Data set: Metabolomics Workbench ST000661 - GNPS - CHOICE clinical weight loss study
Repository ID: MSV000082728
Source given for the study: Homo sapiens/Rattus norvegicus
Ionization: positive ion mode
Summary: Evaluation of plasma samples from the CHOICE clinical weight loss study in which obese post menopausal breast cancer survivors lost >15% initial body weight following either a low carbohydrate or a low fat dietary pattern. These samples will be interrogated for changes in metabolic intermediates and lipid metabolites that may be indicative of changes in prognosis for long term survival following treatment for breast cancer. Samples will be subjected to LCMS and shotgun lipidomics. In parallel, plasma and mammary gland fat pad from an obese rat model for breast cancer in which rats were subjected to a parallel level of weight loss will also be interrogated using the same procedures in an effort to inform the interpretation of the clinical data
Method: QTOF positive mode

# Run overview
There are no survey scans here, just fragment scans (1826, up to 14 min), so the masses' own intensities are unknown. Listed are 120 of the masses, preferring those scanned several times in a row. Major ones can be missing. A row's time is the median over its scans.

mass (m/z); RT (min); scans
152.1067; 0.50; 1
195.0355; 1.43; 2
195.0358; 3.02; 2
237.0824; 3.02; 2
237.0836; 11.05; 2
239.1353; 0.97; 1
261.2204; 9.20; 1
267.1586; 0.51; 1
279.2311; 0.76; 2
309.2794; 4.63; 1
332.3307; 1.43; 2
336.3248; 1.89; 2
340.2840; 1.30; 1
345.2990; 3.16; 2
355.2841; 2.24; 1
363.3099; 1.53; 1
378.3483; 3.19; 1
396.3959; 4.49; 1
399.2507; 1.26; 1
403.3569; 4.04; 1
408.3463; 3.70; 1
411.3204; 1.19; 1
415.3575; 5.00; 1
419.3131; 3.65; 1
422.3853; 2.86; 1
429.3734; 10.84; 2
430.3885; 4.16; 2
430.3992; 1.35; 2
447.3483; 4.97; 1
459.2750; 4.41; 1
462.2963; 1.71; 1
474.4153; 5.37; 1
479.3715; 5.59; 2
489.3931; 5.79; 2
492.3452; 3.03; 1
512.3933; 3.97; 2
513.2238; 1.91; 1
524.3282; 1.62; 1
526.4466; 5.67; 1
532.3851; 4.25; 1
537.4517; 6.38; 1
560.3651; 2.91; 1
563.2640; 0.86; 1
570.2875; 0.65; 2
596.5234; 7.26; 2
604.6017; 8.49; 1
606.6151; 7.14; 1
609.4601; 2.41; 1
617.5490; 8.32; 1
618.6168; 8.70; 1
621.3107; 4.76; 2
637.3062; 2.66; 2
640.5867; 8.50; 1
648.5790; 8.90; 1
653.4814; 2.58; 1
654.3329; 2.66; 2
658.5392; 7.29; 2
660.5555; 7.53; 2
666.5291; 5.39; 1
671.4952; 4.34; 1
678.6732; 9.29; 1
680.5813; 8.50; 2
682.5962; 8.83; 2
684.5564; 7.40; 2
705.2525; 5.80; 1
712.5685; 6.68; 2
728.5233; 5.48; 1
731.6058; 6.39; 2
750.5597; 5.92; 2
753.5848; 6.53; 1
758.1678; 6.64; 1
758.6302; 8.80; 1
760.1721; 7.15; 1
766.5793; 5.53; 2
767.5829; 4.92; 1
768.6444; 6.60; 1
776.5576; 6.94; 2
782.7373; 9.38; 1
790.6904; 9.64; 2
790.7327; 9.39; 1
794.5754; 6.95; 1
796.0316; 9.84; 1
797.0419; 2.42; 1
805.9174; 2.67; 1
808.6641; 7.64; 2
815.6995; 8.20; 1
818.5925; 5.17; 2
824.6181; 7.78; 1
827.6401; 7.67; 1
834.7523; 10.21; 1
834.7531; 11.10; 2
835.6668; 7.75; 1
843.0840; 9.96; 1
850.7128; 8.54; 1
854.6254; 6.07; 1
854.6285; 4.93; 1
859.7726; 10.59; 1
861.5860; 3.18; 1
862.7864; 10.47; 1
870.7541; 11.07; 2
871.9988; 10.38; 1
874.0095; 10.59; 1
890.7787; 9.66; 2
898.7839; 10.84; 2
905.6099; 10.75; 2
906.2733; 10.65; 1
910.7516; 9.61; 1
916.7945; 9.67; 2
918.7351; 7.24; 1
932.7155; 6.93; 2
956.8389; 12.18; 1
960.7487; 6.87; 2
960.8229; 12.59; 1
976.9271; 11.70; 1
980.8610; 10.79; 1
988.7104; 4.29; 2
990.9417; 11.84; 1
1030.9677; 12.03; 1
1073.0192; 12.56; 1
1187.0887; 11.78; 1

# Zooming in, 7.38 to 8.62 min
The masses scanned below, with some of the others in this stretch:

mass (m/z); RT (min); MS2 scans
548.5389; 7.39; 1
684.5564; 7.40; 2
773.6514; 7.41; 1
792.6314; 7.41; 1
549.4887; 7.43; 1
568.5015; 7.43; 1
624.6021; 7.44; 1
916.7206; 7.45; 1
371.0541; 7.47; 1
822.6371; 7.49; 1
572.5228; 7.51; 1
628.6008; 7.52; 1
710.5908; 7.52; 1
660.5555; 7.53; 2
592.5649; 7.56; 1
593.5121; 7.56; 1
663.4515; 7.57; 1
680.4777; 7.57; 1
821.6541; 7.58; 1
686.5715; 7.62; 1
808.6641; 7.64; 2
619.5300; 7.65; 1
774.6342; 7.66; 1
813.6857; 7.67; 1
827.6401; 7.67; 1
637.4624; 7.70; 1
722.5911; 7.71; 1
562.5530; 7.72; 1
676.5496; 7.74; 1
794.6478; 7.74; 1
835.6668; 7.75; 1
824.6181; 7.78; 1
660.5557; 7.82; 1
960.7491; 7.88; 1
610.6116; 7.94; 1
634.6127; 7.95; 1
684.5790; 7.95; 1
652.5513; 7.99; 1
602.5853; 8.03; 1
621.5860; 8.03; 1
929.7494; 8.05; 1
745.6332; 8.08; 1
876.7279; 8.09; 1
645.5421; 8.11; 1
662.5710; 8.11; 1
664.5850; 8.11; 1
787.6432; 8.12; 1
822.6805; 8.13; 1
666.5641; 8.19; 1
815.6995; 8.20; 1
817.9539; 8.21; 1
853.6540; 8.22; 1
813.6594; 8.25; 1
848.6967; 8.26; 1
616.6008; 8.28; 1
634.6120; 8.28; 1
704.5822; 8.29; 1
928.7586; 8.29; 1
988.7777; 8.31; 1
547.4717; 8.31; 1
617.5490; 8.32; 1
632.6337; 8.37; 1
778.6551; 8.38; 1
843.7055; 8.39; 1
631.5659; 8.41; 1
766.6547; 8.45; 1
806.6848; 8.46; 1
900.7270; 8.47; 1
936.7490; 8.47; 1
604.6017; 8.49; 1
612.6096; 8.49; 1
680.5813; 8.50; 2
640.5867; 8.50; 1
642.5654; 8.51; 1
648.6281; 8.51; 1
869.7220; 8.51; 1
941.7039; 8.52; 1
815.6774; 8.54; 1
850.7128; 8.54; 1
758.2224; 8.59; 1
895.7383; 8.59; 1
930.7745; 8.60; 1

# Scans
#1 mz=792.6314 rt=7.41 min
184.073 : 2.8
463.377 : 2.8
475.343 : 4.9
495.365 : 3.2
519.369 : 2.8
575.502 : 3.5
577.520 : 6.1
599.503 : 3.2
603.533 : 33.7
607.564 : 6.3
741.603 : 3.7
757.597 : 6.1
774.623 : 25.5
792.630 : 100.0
Tentative composition C47H86NO8+. Confidence 0.54.
Fragment ions:
  463.377: C29H51O4+
  475.343: C29H47O5+
  495.365: C29H51O6+
  519.369: C31H51O6+
  575.502: C37H67O4+
  577.520: C37H69O4+
  599.503: C39H67O4+
  603.533: C39H71O4+
  607.564: C39H75O4+
  757.597: C47H81O7+
  774.623: C47H84NO7+
  792.630: C47H86NO8+ precursor

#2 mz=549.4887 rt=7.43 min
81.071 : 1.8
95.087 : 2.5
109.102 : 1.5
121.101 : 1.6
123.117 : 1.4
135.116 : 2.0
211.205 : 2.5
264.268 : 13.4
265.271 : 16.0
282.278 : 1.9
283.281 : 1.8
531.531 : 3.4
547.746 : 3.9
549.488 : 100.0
Tentative composition C35H65O4+. Another ion of the same compound would help confirm this.

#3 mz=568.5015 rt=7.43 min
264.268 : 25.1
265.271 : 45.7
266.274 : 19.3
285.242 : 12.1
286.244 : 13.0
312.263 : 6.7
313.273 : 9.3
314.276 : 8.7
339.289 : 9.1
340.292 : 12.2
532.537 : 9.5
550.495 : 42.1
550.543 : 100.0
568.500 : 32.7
Ion formula C35H67O5+; adduct and structure open. The selected precursor is its M+1 isotope peak.

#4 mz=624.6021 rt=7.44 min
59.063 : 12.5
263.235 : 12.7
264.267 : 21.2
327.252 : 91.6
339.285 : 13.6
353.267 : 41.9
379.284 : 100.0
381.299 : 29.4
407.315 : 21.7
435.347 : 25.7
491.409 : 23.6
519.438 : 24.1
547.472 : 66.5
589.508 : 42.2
Reads as inorganic or metal-containing ion. A better scan would help confirm this. Confidence 0.78.

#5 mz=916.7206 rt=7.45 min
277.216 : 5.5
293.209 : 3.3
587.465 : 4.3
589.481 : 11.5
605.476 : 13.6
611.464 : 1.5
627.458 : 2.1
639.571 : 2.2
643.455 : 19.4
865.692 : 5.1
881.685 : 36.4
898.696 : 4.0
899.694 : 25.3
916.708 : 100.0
Tentative composition C55H98NO9+.
Fragment ions:
  277.216: C18H29O2+
  587.465: C37H63O5+
  589.481: C37H65O5+
  605.476: C37H65O6+
  639.571: C43H75O3+
  643.455: C39H63O7+
  881.685: C55H93O8+
  899.694: C55H95O9+

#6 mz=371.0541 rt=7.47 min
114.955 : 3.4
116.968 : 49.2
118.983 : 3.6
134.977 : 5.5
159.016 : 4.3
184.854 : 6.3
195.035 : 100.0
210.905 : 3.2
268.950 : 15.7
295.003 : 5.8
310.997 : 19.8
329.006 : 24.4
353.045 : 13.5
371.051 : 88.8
Reads as metal adduct ion. Confidence 0.78.

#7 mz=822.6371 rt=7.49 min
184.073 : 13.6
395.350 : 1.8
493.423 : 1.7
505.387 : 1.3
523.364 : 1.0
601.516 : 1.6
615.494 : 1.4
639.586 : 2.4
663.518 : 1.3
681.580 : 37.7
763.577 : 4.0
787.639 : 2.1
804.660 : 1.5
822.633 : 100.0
A weak lead: PC O-40:5, C48H88NO7P, [M+H]+. Confidence 0.56.
Fragment ions:
  184.073: C5H15NO4P+
  395.350: C25H47O3+
  493.423: C31H57O4+
  601.516: C39H69O4+
  822.633: C48H89NO7P+ precursor

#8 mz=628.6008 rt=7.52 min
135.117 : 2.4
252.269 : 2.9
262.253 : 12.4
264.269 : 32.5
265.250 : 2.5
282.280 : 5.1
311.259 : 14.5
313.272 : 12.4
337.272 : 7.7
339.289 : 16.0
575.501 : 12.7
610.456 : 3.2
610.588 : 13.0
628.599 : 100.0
Ion formula C42H78NO2+; adduct and structure open. A better scan would help confirm this. Confidence 0.97.
Fragment ions:
  135.117: C10H15+
  252.269: C17H34N+
  262.253: C18H32N+
  264.269: C18H34N+
  282.280: C18H36NO+
  311.259: C22H33N+•
  628.599: C42H78NO2+ precursor

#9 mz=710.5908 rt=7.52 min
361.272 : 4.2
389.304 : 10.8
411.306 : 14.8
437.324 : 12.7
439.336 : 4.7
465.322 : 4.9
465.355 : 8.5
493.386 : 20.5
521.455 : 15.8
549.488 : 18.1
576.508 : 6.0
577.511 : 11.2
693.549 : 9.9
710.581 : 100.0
Tentative composition C42H80NO7+. A better scan would help confirm this. Confidence 0.79.
Fragment ions:
  361.272: C23H37O3+
  389.304: C25H41O3+
  437.324: C26H45O5+
  465.355: C28H49O5+
  521.455: C33H61O4+
  549.488: C35H65O4+
  576.508: C37H68O4+•

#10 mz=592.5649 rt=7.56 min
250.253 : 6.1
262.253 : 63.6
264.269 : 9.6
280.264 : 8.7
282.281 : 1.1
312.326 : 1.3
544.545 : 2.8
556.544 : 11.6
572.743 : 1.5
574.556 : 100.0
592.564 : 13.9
A weak lead: Cer 38:2;O2, C38H73NO3, [M+H]+. Confidence 0.59.
Fragment ions:
  250.253: C17H32N+
  262.253: C18H32N+
  264.269: C18H34N+
  280.264: C18H34NO+
  556.544: C38H70NO+
  574.556: C38H72NO2+
  592.564: C38H74NO3+ precursor

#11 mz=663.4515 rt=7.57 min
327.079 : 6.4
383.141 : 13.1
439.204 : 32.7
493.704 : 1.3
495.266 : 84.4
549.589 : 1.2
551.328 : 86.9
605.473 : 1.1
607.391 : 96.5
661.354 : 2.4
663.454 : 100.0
Tris(2,4-di-tert-butylphenyl)phosphate, C42H63O4P, [M+H]+, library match (level 2). SMILES CC(C)(C)c1ccc(OP(=O)(Oc2ccc(C(C)(C)C)cc2C(C)(C)C)Oc2ccc(C(C)(C)C)cc2C(C)(C)C)c(C(C)(C)C)c1. Belongs to Organic acids and derivatives > Organic phosphoric acids and derivatives.
Fragment ions:
  383.141: C22H24O4P+
  439.204: C26H32O4P+
  495.266: C30H40O4P+
  551.328: C34H48O4P+
  607.391: C38H56O4P+
  663.454: C42H64O4P+ precursor

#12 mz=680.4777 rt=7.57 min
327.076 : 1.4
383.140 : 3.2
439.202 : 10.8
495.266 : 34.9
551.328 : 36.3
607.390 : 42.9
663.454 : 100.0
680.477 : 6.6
Elutes with scan 11, and the two masses fit one molecule, C42H63O4P, as [M+H]+ there and [M+NH4]+ here. [M+NH4]+ of C42H63O4P, probably Tris(2,4-di-tert-butylphenyl)phosphate, CC(C)(C)c1ccc(OP(=O)(Oc2ccc(C(C)(C)C)cc2C(C)(C)C)Oc2ccc(C(C)(C)C)cc2C(C)(C)C)c(C(C)(C)C)c1. Confidence 0.73. Likely class: Organic phosphoric acids and derivatives.
Fragment ions:
  439.202: C26H32O4P+
  495.266: C30H40O4P+
  551.328: C34H48O4P+
  607.390: C38H56O4P+
  663.454: C42H64O4P+
  680.477: C42H67NO4P+ precursor
Ranked candidates for C42H63O4P [M+NH4]+:
  Tris(2,4-di-tert-butylphenyl)phosphate, CC(C)(C)c1ccc(OP(=O)(Oc2ccc(C(C)(C)C)cc2C(C)(C)C)Oc2ccc(C(C)(C)C)cc2C(C)(C)C)c(C(C)(C)C)c1, p=0.73
  tris(3,5-ditert-butylphenyl) phosphate, CC(C)(C)c1cc(OP(=O)(Oc2cc(C(C)(C)C)cc(C(C)(C)C)c2)Oc2cc(C(C)(C)C)cc(C(C)(C)C)c2)cc(C(C)(C)C)c1, p=0.04
  other, p=0.23

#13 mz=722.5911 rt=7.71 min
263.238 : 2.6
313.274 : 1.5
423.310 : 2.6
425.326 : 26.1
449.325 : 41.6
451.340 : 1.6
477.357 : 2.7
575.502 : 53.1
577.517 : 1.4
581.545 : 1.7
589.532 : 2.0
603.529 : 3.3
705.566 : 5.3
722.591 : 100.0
Tentative composition C43H80NO7+.
Fragment ions:
  263.238: C18H31O+
  423.310: C25H43O5+
  425.326: C25H45O5+
  449.325: C27H45O5+
  477.357: C29H49O5+
  575.502: C37H67O4+
  705.566: C43H77O7+
  722.591: C43H80NO7+ precursor

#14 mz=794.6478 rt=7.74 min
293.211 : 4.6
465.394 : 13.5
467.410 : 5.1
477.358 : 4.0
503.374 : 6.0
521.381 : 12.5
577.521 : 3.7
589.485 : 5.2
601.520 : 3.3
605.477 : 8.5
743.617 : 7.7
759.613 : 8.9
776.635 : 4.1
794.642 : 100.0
Losses from the precursor: H2O + NH3 to 759.613.

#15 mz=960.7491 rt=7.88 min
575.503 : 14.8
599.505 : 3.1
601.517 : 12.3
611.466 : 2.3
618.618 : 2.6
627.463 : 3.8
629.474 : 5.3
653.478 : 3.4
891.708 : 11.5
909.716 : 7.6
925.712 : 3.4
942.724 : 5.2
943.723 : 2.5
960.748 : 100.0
Losses from the precursor: NH3 to 943.723, H2O + NH3 to 925.712.

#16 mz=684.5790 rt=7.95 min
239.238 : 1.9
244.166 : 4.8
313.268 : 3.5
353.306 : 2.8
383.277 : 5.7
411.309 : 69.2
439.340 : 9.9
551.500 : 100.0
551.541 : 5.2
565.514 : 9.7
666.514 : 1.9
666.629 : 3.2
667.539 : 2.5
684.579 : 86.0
Tentative composition C40H78NO7+.

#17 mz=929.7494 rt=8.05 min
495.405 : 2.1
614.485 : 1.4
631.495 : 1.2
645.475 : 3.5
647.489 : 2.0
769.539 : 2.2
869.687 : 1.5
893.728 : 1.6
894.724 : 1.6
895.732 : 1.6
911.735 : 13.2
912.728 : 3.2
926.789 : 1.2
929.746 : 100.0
Losses from the precursor: NH3 to 912.728, 2 H2O to 893.728.

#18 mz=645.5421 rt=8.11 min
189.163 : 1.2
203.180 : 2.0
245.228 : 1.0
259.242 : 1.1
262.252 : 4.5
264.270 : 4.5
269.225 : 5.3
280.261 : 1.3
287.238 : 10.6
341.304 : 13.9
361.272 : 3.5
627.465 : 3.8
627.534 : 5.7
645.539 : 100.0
Losses from the precursor: H2O to 627.534.

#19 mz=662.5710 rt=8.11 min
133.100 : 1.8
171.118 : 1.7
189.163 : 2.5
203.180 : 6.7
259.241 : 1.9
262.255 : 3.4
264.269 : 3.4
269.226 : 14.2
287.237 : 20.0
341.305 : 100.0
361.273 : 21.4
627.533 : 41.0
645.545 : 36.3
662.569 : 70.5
Lipid: DG 18:0_20:4 (C41H72O5, [M+NH4]+).
Fragment ions:
  203.180: C15H23+
  269.226: C20H29+
  287.237: C20H31O+
  341.305: C21H41O3+
  361.273: C23H37O3+
  627.533: C41H71O4+
  645.545: C41H73O5+
  662.569: C41H76NO5+ precursor

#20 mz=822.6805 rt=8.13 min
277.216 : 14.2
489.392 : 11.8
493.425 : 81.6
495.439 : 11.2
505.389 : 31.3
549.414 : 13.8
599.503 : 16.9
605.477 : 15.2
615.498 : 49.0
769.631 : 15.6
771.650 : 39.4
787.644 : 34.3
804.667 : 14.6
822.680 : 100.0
Tentative composition C49H92NO8+.
Fragment ions:
  277.216: C18H29O2+
  489.392: C31H53O4+
  493.425: C31H57O4+
  495.439: C31H59O4+
  505.389: C31H53O5+
  549.414: C33H57O6+
  605.477: C37H65O6+
  769.631: C49H85O6+
  787.644: C49H87O7+
  804.667: C49H90NO7+
  822.680: C49H92NO8+ precursor

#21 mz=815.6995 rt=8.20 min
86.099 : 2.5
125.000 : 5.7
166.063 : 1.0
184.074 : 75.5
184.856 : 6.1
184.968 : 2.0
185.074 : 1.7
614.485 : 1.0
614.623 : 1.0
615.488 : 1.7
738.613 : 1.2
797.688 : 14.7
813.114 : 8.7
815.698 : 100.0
SM 42:1;O2, C47H95N2O6P, [M+H]+; sphingomyelin by its class-specific fragments.
Fragment ions:
  125.000: C2H6O4P+
  184.074: C5H15NO4P+
  797.688: C47H94N2O5P+
  815.698: C47H96N2O6P+ precursor

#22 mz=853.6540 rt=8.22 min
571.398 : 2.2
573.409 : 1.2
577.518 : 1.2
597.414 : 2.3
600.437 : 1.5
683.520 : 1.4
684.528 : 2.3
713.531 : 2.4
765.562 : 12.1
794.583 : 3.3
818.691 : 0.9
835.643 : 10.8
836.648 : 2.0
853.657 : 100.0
Elutes with scan 21, and together they fit one molecule, C47H95N2O6P, as [M+H]+ there and [M+K]+ here. So this ion is probably C47H95KN2O6P+.

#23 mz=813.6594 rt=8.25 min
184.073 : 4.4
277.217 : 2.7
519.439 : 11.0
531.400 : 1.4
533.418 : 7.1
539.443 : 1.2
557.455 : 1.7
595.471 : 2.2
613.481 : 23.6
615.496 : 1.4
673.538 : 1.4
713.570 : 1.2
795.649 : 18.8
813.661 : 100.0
Tentative composition C51H89O7+. Another ion of the same compound would help confirm this. Confidence 0.57.
Fragment ions:
  277.217: C18H29O2+
  519.439: C33H59O4+
  533.418: C33H57O5+
  539.443: C36H59O3+
  557.455: C36H61O4+
  595.471: C39H63O4+
  613.481: C39H65O5+
  615.496: C39H67O5+
  673.538: C42H73O6+
  713.570: C45H77O6+
  795.649: C51H87O6+
  813.661: C51H89O7+ precursor

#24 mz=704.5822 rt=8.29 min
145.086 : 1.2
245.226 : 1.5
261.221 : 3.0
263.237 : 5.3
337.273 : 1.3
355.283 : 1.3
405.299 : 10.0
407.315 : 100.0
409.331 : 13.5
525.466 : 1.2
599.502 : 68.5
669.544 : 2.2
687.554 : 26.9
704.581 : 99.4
C43H78NO6+; most likely C43H74O6 as [M+NH4]+. No structure assigned. Confidence 0.98. Likely class: Glycerolipids.
Fragment ions:
  263.237: C18H31O+
  405.299: C25H41O4+
  407.315: C25H43O4+
  409.331: C25H45O4+
  599.502: C39H67O4+
  687.554: C43H75O6+
  704.581: C43H78NO6+ precursor

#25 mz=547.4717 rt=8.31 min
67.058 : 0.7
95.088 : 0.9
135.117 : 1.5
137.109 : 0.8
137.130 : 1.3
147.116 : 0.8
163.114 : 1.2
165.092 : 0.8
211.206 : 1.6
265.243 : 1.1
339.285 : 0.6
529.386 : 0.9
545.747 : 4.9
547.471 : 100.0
Tentative composition C35H63O4+.

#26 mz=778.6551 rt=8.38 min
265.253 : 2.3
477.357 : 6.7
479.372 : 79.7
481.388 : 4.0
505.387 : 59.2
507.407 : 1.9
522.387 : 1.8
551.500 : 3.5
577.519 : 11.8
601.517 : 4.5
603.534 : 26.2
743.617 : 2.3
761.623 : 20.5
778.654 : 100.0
Tentative composition C47H88NO7+.
Fragment ions:
  477.357: C29H49O5+
  479.372: C29H51O5+
  481.388: C29H53O5+
  505.387: C31H53O5+
  551.500: C35H67O4+
  577.519: C37H69O4+
  601.517: C39H69O4+
  603.534: C39H71O4+
  778.654: C47H88NO7+ precursor

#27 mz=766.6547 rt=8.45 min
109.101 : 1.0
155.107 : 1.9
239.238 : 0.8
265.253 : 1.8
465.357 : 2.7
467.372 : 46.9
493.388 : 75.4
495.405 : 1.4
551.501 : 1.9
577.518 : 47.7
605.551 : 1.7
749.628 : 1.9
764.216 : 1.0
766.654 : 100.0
Tentative composition C46H88NO7+.
Fragment ions:
  467.372: C28H51O5+
  493.388: C30H53O5+
  577.518: C37H69O4+
  766.654: C46H88NO7+ precursor

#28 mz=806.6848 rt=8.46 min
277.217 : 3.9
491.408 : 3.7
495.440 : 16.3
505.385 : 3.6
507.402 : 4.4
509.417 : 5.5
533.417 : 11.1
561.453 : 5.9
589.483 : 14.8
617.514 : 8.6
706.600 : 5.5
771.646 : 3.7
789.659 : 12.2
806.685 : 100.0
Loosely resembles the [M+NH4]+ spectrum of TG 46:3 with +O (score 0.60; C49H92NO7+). Losses from the precursor: NH3 to 789.659, H2O + NH3 to 771.646.

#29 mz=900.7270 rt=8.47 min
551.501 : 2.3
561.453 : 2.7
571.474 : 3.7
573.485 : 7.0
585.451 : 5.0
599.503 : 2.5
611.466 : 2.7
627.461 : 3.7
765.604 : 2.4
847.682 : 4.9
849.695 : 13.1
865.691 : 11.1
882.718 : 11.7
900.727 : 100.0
Tentative composition C55H98NO8+. Confidence 0.76.
Fragment ions:
  551.501: C35H67O4+
  561.453: C35H61O5+
  571.474: C37H63O4+
  573.485: C37H65O4+
  585.451: C37H61O5+
  599.503: C39H67O4+
  611.466: C39H63O5+
  627.461: C39H63O6+
  847.682: C55H91O6+
  865.691: C55H93O7+
  882.718: C55H96NO7+
  900.727: C55H98NO8+ precursor

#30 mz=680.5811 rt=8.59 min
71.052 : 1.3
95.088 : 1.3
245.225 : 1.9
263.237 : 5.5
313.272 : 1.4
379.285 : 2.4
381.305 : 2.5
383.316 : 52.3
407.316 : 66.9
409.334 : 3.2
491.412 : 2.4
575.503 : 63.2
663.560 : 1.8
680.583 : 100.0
triacylglycerol; TG 38:2; C41H74O6; [M+NH4]+.
Fragment ions:
  263.237: C18H31O+
  383.316: C23H43O4+
  407.316: C25H43O4+
  409.334: C25H45O4+
  575.503: C37H67O4+
  680.583: C41H78NO6+ precursor

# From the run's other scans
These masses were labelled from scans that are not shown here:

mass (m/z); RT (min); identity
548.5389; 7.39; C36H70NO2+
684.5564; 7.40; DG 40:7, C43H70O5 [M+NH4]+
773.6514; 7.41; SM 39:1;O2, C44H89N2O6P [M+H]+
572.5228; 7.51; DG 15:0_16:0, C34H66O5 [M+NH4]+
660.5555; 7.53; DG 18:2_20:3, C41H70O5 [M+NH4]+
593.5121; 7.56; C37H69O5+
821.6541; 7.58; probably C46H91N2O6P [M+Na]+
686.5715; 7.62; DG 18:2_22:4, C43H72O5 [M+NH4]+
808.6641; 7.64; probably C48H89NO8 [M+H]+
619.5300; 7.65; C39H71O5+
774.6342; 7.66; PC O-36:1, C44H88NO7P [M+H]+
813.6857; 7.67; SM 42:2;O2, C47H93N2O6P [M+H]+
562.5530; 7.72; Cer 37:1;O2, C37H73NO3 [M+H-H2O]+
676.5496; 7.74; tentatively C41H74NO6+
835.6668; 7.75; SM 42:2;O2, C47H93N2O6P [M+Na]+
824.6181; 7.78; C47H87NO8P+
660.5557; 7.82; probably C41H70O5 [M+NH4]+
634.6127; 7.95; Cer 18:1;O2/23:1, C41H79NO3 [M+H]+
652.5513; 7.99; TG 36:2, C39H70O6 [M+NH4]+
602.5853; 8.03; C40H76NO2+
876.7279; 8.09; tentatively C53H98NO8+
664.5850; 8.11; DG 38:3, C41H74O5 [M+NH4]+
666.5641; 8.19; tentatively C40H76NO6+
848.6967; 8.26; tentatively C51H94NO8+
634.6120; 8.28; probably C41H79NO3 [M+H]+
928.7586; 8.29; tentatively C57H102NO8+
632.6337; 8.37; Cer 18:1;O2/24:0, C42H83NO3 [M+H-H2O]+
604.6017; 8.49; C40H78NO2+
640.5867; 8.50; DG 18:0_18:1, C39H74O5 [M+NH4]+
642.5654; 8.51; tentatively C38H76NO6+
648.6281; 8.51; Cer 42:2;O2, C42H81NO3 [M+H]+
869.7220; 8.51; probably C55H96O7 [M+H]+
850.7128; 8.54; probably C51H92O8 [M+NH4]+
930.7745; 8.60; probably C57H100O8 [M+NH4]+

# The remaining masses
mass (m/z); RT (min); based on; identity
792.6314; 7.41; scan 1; tentatively C47H86NO8+
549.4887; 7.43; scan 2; tentatively C35H65O4+
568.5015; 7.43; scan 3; perhaps an isotope peak of C35H67O5+
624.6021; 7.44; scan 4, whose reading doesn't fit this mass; no label
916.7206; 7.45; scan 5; tentatively C55H98NO9+
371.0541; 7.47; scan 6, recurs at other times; probably a metal adduct ion (perhaps background, or a peak's tail)
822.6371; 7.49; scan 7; tentatively PC O-40:5, C48H88NO7P [M+H]+
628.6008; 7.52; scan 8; probably C42H78NO2+
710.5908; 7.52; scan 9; tentatively C42H80NO7+
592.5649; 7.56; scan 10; tentatively Cer 38:2;O2, C38H73NO3 [M+H]+
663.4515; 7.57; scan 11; putatively Tris(2,4-di-tert-butylphenyl)phosphate, C42H63O4P [M+H]+, usually a lab contaminant
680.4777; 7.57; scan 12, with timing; probably [M+NH4]+ of the molecule that gives 663.4515 (putatively Tris(2,4-di-tert-butylphenyl)phosphate), usually a lab contaminant
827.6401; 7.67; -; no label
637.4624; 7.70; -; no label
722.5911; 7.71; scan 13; tentatively C43H80NO7+
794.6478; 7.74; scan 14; no label
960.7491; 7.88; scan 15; no label
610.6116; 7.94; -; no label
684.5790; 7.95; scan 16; tentatively C40H78NO7+
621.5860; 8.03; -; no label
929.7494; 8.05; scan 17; no label
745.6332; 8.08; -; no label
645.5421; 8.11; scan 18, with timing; probably [M+H]+ of the molecule that gives 662.5710 (DG 18:0_20:4)
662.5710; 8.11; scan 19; DG 18:0_20:4, C41H72O5 [M+NH4]+
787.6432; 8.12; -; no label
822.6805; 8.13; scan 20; tentatively C49H92NO8+
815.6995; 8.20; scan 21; SM 42:1;O2, C47H95N2O6P [M+H]+
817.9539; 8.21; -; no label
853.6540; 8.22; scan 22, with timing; probably [M+K]+ of the molecule that gives 815.6995 (SM 42:1;O2)
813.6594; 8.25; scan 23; tentatively C51H89O7+
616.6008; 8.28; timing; probably [M+H-H2O]+ of the molecule that gives 634.6120 (C41H79NO3)
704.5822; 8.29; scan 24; probably C43H74O6 [M+NH4]+
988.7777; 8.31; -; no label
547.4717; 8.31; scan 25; tentatively C35H63O4+
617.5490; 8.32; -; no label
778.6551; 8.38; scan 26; tentatively C47H88NO7+
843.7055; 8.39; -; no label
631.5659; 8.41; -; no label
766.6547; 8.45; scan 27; tentatively C46H88NO7+
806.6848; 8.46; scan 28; no label
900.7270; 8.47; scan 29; tentatively C55H98NO8+
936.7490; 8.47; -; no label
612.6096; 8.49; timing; probably [M+H-2H2O]+ of the molecule that gives 648.6281 (Cer 42:2;O2)
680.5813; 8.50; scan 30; TG 38:2, C41H74O6 [M+NH4]+
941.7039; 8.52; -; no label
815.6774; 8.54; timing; probably [M+H-H2O]+ of the molecule that gives 850.7128 (C51H92O8)
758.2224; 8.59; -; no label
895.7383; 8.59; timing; probably [M+H-H2O]+ of the molecule that gives 930.7745 (C57H100O8)

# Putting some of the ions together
- At 7.57 min, 2 masses probably come from one molecule, putatively Tris(2,4-di-tert-butylphenyl)phosphate (C42H63O4P), usually a lab contaminant: 663.4515 [M+H]+ and 680.4777 [M+NH4]+.
- At 8.11 min, 2 masses probably come from one molecule, DG 18:0_20:4 (C41H72O5): 662.5710 [M+NH4]+ and 645.5421 [M+H]+.
- At 8.20 min, 2 masses probably come from one molecule, SM 42:1;O2 (C47H95N2O6P): 815.6995 [M+H]+ and 853.6540 [M+K]+.
- At 8.28 min, 2 masses probably come from one molecule, C41H79NO3: 634.6120 [M+H]+ and 616.6008 [M+H-H2O]+.
- At 8.51 min, 2 masses probably come from one molecule, Cer 42:2;O2 (C42H81NO3): 648.6281 [M+H]+ and 612.6096 [M+H-2H2O]+.
- At 8.54 min, 2 masses probably come from one molecule, C51H92O8: 850.7128 [M+NH4]+ and 815.6774 [M+H-H2O]+.
- At 8.60 min, 2 masses probably come from one molecule, C57H100O8: 930.7745 [M+NH4]+ and 895.7383 [M+H-H2O]+.